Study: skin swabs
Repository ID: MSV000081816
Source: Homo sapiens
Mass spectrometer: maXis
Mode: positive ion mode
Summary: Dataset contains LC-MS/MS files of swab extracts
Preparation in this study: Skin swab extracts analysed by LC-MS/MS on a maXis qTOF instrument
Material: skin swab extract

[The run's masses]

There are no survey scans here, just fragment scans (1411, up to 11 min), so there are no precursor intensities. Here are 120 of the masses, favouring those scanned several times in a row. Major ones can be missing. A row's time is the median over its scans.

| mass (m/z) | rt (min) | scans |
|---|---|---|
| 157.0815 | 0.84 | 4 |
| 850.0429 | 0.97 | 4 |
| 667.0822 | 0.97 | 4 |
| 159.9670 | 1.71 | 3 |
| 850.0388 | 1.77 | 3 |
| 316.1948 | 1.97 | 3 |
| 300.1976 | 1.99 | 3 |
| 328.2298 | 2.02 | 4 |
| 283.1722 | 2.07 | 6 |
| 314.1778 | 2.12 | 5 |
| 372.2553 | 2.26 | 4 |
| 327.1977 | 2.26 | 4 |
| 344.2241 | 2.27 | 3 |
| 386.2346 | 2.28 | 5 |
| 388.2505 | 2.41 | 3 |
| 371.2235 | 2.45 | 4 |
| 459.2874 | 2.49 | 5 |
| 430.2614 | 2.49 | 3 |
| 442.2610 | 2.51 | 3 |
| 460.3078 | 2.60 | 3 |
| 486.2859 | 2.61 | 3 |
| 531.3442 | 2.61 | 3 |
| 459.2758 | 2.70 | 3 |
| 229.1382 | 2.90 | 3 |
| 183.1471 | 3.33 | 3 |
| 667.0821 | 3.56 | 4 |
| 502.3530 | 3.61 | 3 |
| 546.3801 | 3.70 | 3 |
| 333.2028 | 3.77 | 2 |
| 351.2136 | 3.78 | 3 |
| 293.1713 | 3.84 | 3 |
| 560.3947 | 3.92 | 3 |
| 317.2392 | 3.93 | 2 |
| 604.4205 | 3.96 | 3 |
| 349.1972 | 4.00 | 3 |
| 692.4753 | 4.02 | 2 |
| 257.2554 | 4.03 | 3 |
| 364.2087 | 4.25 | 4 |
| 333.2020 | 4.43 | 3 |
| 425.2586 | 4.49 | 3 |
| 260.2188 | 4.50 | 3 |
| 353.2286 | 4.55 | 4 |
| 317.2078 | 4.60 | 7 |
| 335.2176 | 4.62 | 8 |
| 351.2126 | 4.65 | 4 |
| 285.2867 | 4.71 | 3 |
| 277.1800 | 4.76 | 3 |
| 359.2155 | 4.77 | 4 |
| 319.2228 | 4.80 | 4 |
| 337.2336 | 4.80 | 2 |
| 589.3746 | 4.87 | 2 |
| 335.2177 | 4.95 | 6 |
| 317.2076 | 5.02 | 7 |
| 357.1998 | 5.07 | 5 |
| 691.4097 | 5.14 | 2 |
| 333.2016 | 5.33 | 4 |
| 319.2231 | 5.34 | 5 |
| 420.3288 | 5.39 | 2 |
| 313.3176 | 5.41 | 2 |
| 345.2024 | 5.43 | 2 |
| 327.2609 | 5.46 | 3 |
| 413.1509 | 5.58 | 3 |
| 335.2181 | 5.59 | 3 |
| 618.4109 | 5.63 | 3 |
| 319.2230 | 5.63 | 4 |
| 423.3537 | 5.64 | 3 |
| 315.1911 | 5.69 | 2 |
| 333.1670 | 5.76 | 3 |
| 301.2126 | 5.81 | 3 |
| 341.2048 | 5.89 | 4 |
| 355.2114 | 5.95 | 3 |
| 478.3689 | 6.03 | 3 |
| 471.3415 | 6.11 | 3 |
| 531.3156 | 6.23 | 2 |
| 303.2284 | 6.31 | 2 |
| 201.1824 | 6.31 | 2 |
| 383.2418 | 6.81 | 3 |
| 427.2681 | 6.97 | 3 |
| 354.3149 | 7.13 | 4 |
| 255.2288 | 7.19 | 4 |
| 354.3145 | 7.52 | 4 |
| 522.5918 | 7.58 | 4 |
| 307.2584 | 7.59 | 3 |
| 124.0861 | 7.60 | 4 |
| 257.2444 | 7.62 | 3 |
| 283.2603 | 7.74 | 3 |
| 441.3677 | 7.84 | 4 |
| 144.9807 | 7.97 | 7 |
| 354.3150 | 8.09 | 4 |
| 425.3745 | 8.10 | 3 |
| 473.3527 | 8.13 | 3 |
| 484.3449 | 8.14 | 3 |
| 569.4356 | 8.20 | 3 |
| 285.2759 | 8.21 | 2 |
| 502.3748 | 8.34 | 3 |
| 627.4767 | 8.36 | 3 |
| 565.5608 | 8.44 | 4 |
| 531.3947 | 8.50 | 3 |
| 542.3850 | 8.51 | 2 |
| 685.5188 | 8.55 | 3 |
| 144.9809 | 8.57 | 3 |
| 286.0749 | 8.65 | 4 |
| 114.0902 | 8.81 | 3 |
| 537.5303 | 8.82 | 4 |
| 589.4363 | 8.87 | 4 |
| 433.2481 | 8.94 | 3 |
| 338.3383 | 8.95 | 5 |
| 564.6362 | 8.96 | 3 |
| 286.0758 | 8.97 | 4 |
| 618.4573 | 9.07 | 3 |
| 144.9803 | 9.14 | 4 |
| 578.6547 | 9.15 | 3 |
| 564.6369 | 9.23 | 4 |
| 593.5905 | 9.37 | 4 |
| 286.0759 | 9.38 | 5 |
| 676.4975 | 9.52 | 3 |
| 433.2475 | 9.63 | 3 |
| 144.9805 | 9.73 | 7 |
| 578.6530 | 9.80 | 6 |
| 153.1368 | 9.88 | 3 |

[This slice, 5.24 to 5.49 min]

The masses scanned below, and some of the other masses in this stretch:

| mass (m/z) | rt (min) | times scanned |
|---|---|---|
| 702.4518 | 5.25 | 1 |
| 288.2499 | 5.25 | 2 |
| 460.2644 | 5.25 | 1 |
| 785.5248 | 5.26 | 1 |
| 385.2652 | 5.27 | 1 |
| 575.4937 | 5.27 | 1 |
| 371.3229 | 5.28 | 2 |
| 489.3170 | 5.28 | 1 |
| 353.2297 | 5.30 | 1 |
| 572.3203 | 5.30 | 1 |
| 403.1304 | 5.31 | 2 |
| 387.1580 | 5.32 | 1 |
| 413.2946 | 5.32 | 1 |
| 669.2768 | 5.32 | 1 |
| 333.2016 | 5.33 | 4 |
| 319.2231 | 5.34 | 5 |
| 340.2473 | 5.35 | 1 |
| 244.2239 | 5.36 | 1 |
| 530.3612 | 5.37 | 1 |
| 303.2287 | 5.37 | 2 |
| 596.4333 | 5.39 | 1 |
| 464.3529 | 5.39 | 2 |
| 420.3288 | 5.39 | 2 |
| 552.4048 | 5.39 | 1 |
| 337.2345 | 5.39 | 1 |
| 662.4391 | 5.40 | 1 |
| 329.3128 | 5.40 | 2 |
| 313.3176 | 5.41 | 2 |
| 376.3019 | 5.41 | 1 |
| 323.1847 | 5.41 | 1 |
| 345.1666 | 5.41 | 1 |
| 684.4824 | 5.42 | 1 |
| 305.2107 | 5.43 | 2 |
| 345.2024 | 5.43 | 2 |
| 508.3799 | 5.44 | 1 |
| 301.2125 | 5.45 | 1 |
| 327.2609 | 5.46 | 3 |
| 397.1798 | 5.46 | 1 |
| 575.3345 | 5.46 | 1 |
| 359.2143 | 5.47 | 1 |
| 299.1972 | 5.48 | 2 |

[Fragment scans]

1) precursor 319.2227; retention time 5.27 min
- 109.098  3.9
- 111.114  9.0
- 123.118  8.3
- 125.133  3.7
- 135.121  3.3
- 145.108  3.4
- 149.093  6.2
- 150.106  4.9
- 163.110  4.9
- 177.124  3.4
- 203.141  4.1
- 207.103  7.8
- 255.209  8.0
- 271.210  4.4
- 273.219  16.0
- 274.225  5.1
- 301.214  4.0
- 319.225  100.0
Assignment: Composition C20H31O3+; not identified further. A better scan would help confirm this.

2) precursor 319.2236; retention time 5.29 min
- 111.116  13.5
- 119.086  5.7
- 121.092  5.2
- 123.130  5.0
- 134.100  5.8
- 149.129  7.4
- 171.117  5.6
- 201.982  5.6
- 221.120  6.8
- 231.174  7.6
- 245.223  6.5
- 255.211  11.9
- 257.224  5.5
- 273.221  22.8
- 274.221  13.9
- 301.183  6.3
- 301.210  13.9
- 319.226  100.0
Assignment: Best ion formula, uncertain: C20H31O3+.

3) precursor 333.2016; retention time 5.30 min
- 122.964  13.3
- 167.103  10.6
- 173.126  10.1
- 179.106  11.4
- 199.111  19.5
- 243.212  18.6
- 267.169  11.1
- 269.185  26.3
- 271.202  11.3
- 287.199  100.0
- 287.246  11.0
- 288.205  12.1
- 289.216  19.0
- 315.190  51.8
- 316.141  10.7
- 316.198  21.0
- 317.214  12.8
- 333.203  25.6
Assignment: Composition C20H29O4+; not identified further. A better scan would help confirm this.

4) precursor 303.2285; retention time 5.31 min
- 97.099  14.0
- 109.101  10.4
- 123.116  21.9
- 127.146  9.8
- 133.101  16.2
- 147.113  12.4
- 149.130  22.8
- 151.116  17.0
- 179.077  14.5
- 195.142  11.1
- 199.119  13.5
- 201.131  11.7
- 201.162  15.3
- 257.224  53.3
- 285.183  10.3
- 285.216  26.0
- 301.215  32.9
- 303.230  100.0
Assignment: Best ion formula, uncertain: C20H31O2+.

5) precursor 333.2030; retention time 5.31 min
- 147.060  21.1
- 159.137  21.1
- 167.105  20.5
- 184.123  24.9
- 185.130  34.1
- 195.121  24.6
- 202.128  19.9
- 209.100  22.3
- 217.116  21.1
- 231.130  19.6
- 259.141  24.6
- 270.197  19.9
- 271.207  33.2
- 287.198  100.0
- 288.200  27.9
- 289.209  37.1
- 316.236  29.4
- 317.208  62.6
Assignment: Formula candidates: C15H29N2O6+ 0.23. Mass differences fit CH2O2 to 287.198.

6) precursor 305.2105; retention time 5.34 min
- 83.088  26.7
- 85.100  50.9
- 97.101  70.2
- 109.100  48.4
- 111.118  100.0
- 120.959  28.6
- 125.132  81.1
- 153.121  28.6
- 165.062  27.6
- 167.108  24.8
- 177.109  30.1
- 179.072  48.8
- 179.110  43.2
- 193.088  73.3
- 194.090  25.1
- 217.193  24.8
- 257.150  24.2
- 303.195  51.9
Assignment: Best ion formula, uncertain: C19H29O3+.

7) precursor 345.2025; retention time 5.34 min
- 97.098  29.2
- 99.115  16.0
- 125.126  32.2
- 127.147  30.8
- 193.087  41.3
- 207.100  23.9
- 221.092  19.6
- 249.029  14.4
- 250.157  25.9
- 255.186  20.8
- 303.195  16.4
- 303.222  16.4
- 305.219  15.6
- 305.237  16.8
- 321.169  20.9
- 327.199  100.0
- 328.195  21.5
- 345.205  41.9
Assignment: By mass alone: 127.147 C9H19+, 99.115 C7H15+.

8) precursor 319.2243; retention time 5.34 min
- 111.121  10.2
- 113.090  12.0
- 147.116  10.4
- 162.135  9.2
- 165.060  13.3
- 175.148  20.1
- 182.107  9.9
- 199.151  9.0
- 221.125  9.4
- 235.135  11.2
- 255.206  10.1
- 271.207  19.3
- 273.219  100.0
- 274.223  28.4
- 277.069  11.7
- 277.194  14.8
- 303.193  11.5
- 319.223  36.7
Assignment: Best ion formula, uncertain: C20H31O3+.
Annotated peaks: 147.116: C11H15+ (loss of C9H16O3); 175.148: C13H19+ (loss of C7H12O3); 235.135: C14H19O3+ (loss of C6H12); 271.207: C19H27O+ (loss of CH4O2); 273.219: C19H29O+ (loss of CH2O2); 303.193: C19H27O3+ (loss of CH4); 319.223: precursor
Chance of each structure for C20H30O3 [M+H]+: Isosteviol, CC12CCC3C(CCC4C(C)(C(=O)O)CCCC34C)(CC1=O)C2 (0.20); Steviol, C=C1CC23CCC4C(C)(C(=O)O)CCCC4(C)C2CCC1(O)C3 (0.03); not listed (0.77)

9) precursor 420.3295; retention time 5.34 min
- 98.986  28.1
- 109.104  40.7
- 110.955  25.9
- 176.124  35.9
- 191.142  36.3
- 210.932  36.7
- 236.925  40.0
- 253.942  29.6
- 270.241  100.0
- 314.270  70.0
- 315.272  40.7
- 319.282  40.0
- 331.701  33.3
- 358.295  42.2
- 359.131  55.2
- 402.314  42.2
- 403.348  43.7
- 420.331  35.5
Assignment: Composition C22H46NO6+; not identified further. A better scan would help confirm this. Much of the strong signal is not assigned to this ion.

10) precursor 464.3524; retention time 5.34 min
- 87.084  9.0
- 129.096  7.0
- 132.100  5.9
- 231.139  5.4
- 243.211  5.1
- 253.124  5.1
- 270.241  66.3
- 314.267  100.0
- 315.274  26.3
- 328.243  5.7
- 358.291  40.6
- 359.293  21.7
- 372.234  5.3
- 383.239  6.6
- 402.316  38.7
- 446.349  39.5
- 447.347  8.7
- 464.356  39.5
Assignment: C24H50NO7+; most likely C24H49NO7 as [M+H]+. No structure assigned. A better scan would help confirm this.
Annotated peaks: 132.100: C6H14NO2+; 231.139: C15H19O2+; 243.211: C18H27+; 270.241: C16H32NO2+ (loss of C8H18O5); 314.267: C18H36NO3+ (loss of C6H14O4); 358.291: C20H40NO4+ (loss of C4H10O3); 446.349: C24H48NO6+ (loss of H2O); 464.356: precursor
Chance of each structure for C24H49NO7 [M+H]+: CCCCCCCCCCCC(=O)N(CCOCCOCCO)CCOCCOCCO (in silico) (0.16); not listed (0.84)

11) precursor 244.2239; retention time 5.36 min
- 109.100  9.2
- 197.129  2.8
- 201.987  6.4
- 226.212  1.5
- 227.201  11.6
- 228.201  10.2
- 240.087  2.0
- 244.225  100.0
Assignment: Composition C14H30NO2+; not identified further. A better scan would help confirm this.

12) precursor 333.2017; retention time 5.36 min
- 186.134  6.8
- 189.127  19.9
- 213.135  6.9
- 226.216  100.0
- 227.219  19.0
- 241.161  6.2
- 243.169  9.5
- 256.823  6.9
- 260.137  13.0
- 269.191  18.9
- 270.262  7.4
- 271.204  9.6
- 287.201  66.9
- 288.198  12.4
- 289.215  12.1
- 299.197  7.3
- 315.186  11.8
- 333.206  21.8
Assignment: Composition C20H29O4+; not identified further. A better scan would help confirm this.

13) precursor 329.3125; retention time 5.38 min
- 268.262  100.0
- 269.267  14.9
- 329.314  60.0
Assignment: [M+H]+ of C19H40N2O2; probably N,N-dimethyl-3-(tetradecanoylamino)propan-1-amine oxide, CCCCCCCCCCCCCC(=O)NCCC[N+](C)(C)[O-] or a near isomer.
Annotated peaks: 268.262: C17H34NO+ (loss of C2H7NO); 329.314: precursor

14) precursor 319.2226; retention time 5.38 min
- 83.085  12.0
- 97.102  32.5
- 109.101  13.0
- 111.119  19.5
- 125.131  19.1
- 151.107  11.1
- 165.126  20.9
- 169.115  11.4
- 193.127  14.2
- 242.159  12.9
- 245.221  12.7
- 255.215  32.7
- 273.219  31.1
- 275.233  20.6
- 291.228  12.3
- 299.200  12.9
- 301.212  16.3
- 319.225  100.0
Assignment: Composition C20H31O3+; not identified further. A better scan would help confirm this.

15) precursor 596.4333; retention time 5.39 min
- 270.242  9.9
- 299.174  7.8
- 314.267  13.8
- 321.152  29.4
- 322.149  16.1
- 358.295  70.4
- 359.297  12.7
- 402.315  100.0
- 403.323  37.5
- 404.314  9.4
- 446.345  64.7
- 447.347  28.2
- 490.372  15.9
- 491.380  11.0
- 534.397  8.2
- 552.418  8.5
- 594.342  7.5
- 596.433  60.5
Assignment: C30H62NO10+; most likely C30H61NO10 as [M+H]+. No structure assigned.
Annotated peaks: 270.242: C16H32NO2+; 314.267: C18H36NO3+; 321.152: C14H25O8+; 322.149: C13H24NO8+; 358.295: C20H40NO4+; 446.345: C24H48NO6+ (loss of C6H14O4); 490.372: C26H52NO7+ (loss of C4H10O3); 534.397: C28H56NO8+ (loss of C2H6O2); 596.433: precursor
Chance of each structure for C30H61NO10 [M+H]+: CCCCCCCCCCCC(=O)N(CCOCCOCCOCCO)CCOCCOCCOCCOCCO (in silico) (0.16); CCCCCCCCCCCC(=O)NCCOCCOCCOCCOCCOCCOCCOCCOCCO (0.06); not listed (0.78)

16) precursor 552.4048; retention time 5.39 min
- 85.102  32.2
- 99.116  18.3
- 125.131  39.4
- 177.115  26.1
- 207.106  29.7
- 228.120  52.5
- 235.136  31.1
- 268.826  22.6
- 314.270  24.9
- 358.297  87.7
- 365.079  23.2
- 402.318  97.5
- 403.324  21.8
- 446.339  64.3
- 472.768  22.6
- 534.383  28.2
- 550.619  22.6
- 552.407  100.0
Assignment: Formula candidates: C35H54NO4+ 0.34. By mass alone: 125.131 C9H17+, 99.116 C7H15+, 85.102 C6H13+.

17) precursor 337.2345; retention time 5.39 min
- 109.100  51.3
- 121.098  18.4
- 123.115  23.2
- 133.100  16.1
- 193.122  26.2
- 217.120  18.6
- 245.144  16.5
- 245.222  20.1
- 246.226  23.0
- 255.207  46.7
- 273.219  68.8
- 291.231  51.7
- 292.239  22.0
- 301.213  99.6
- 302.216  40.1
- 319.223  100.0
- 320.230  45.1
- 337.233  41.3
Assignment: Best ion formula, uncertain: C20H33O4+.
Annotated peaks: 109.100: C8H13+; 123.115: C9H15+; 133.100: C10H13+; 193.122: C12H17O2+ (loss of C8H16O2); 255.207: C19H27+; 273.219: C19H29O+ (loss of CH2O2 + H2O); 291.231: C19H31O2+ (loss of CH2O2); 301.213: C20H29O2+ (loss of 2 H2O); 319.223: C20H31O3+ (loss of H2O); 337.233: precursor

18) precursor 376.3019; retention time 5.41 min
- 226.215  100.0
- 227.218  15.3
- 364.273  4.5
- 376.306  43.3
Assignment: Best ion formula, uncertain: C20H42NO5+. A better scan would help confirm this.
Annotated peaks: 226.215: C14H28NO+ (loss of C6H14O4); 376.306: precursor

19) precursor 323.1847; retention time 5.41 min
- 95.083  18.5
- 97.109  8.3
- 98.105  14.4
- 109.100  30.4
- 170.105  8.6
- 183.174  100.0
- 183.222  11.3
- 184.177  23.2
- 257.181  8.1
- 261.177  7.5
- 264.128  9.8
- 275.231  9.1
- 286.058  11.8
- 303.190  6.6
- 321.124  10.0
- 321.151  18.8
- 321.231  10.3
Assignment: Best ion formula, uncertain: C15H31O5S+. Another ion of the same compound would help confirm this.
Annotated peaks: 109.100: C8H13+; 183.174: C12H23O+ (loss of C3H8O4S)

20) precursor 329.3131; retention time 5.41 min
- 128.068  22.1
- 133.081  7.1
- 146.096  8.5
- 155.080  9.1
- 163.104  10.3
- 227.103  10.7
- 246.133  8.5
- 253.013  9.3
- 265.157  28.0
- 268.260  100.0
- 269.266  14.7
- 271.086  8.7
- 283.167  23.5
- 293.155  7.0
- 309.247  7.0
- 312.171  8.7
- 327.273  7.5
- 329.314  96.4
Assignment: Composition C19H41N2O2+; not identified further. A better scan would help confirm this.

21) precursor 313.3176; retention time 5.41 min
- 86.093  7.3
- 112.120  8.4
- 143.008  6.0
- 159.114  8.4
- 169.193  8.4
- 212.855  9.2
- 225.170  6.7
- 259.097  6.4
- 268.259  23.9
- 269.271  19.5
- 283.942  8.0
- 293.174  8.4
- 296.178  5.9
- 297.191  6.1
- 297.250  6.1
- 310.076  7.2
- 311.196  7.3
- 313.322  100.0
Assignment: Best ion formula, uncertain: C19H41N2O+. A better scan would help confirm this.

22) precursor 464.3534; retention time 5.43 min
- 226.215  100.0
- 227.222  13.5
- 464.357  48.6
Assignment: [M+H]+ of C24H49NO7; probably CCCCCCCCCCCC(=O)NCCOCCOCCOCCOCCOCCO or a near isomer.
Annotated peaks: 226.215: C14H28NO+; 464.357: precursor

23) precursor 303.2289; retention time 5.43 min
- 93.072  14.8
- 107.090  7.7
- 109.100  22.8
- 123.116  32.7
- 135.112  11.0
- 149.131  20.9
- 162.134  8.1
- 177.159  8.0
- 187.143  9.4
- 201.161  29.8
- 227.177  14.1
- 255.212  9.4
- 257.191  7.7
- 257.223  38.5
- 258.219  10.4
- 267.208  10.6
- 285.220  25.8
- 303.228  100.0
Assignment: Best ion formula, uncertain: C20H31O2+.
Annotated peaks: 93.072: C7H9+; 109.100: C8H13+ (loss of C12H18O2); 123.116: C9H15+ (loss of C11H16O2); 149.131: C11H17+ (loss of C9H14O2); 201.161: C15H21+ (loss of C5H10O2); 227.177: C17H23+ (loss of C3H8O2); 255.212: C19H27+ (loss of CH4O2); 257.191: C18H25O+ (loss of C2H6O); 257.223: C19H29+ (loss of CH2O2); 267.208: C20H27+ (loss of 2 H2O); 285.220: C20H29O+ (loss of H2O); 303.228: precursor

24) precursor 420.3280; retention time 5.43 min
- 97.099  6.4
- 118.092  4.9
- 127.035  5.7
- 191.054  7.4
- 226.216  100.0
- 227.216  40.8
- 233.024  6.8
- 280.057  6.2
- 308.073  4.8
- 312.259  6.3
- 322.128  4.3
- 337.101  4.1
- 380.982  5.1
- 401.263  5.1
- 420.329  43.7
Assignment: Tentatively CCCCCCCCCCCC(=O)NCCOCCOCCOCCOCCO or a related isomer (C22H45NO6, [M+H]+). A better scan would help confirm this.
Annotated peaks: 97.099: C7H13+; 191.054: C7H11O6+; 226.216: C14H28NO+ (loss of C8H18O5); 420.329: precursor

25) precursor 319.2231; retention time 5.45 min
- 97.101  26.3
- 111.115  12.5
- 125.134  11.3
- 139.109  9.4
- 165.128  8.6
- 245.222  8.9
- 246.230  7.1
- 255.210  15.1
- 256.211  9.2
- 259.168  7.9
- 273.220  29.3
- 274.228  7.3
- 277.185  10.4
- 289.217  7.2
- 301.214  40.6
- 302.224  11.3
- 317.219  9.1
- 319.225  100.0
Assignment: Composition C20H31O3+; not identified further. A better scan would help confirm this.
Annotated peaks: 97.101: C7H13+; 125.134: C9H17+ (loss of C11H14O3); 165.128: C11H17O+ (loss of C9H14O2); 255.210: C19H27+ (loss of CH2O2 + H2O); 259.168: C17H23O2+ (loss of C3H8O); 273.220: C19H29O+ (loss of CH2O2); 289.217: C19H29O2+ (loss of CH2O); 301.214: C20H29O2+ (loss of H2O)
Chance of each structure for C20H30O3 [M+H]+: Steviol, C=C1CC23CCC4C(C)(C(=O)O)CCCC4(C)C2CCC1(O)C3 (0.23); Isosteviol, CC12CCC3C(CCC4C(C)(C(=O)O)CCCC34C)(CC1=O)C2 (0.09); not listed (0.68)

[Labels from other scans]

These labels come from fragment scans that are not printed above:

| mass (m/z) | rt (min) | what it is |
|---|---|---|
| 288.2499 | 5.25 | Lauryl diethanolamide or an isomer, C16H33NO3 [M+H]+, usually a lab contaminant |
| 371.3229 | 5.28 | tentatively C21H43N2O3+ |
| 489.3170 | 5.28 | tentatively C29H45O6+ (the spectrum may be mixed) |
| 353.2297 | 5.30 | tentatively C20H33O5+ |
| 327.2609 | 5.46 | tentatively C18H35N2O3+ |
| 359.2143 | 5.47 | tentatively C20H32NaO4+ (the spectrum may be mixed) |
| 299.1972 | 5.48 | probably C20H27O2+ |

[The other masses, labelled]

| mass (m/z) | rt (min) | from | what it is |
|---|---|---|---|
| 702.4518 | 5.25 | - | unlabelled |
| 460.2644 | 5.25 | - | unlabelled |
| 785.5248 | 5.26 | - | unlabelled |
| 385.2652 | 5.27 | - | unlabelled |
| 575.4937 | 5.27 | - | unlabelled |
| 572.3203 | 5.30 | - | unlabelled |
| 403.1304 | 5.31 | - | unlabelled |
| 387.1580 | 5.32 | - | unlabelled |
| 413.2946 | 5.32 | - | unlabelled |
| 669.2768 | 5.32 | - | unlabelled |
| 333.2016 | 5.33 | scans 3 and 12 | probably C20H29O4+ |
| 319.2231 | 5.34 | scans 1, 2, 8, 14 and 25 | probably C20H31O3+ |
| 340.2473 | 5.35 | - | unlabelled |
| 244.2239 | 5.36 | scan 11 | probably C14H30NO2+ |
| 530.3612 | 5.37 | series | likely an ethoxylated polymer, in a series 44.026 Da apart in neutral mass |
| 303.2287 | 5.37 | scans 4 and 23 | tentatively C20H31O2+ |
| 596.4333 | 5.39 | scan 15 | probably C30H61NO10 [M+H]+, in a PEG-type series, so probably a contaminant |
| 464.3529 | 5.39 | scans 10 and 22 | likely CCCCCCCCCCCC(=O)NCCOCCOCCOCCOCCOCCO or an isomer, C24H49NO7 [M+H]+, usually a lab contaminant |
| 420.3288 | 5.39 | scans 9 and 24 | tentatively CCCCCCCCCCCC(=O)NCCOCCOCCOCCOCCO or an isomer, C22H45NO6 [M+H]+, usually a lab contaminant |
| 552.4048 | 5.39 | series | likely an ethoxylated polymer, in a series 44.026 Da apart in neutral mass |
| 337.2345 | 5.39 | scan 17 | tentatively C20H33O4+ |
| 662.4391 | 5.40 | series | likely an ethoxylated polymer, in a series 44.026 Da apart in neutral mass |
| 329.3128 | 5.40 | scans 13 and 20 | likely N,N-dimethyl-3-(tetradecanoylamino)propan-1-amine oxide or an isomer, C19H40N2O2 [M+H]+, usually a lab contaminant |
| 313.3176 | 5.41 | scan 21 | tentatively C19H41N2O+ |
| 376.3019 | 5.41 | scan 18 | tentatively C20H42NO5+, in a PEG-type series, so probably a contaminant |
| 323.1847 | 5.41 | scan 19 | tentatively C15H31O5S+ |
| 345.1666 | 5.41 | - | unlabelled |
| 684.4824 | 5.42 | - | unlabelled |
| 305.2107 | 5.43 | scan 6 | tentatively C19H29O3+ |
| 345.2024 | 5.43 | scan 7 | unlabelled |
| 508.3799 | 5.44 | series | likely an ethoxylated polymer, in a series 44.026 Da apart in neutral mass |
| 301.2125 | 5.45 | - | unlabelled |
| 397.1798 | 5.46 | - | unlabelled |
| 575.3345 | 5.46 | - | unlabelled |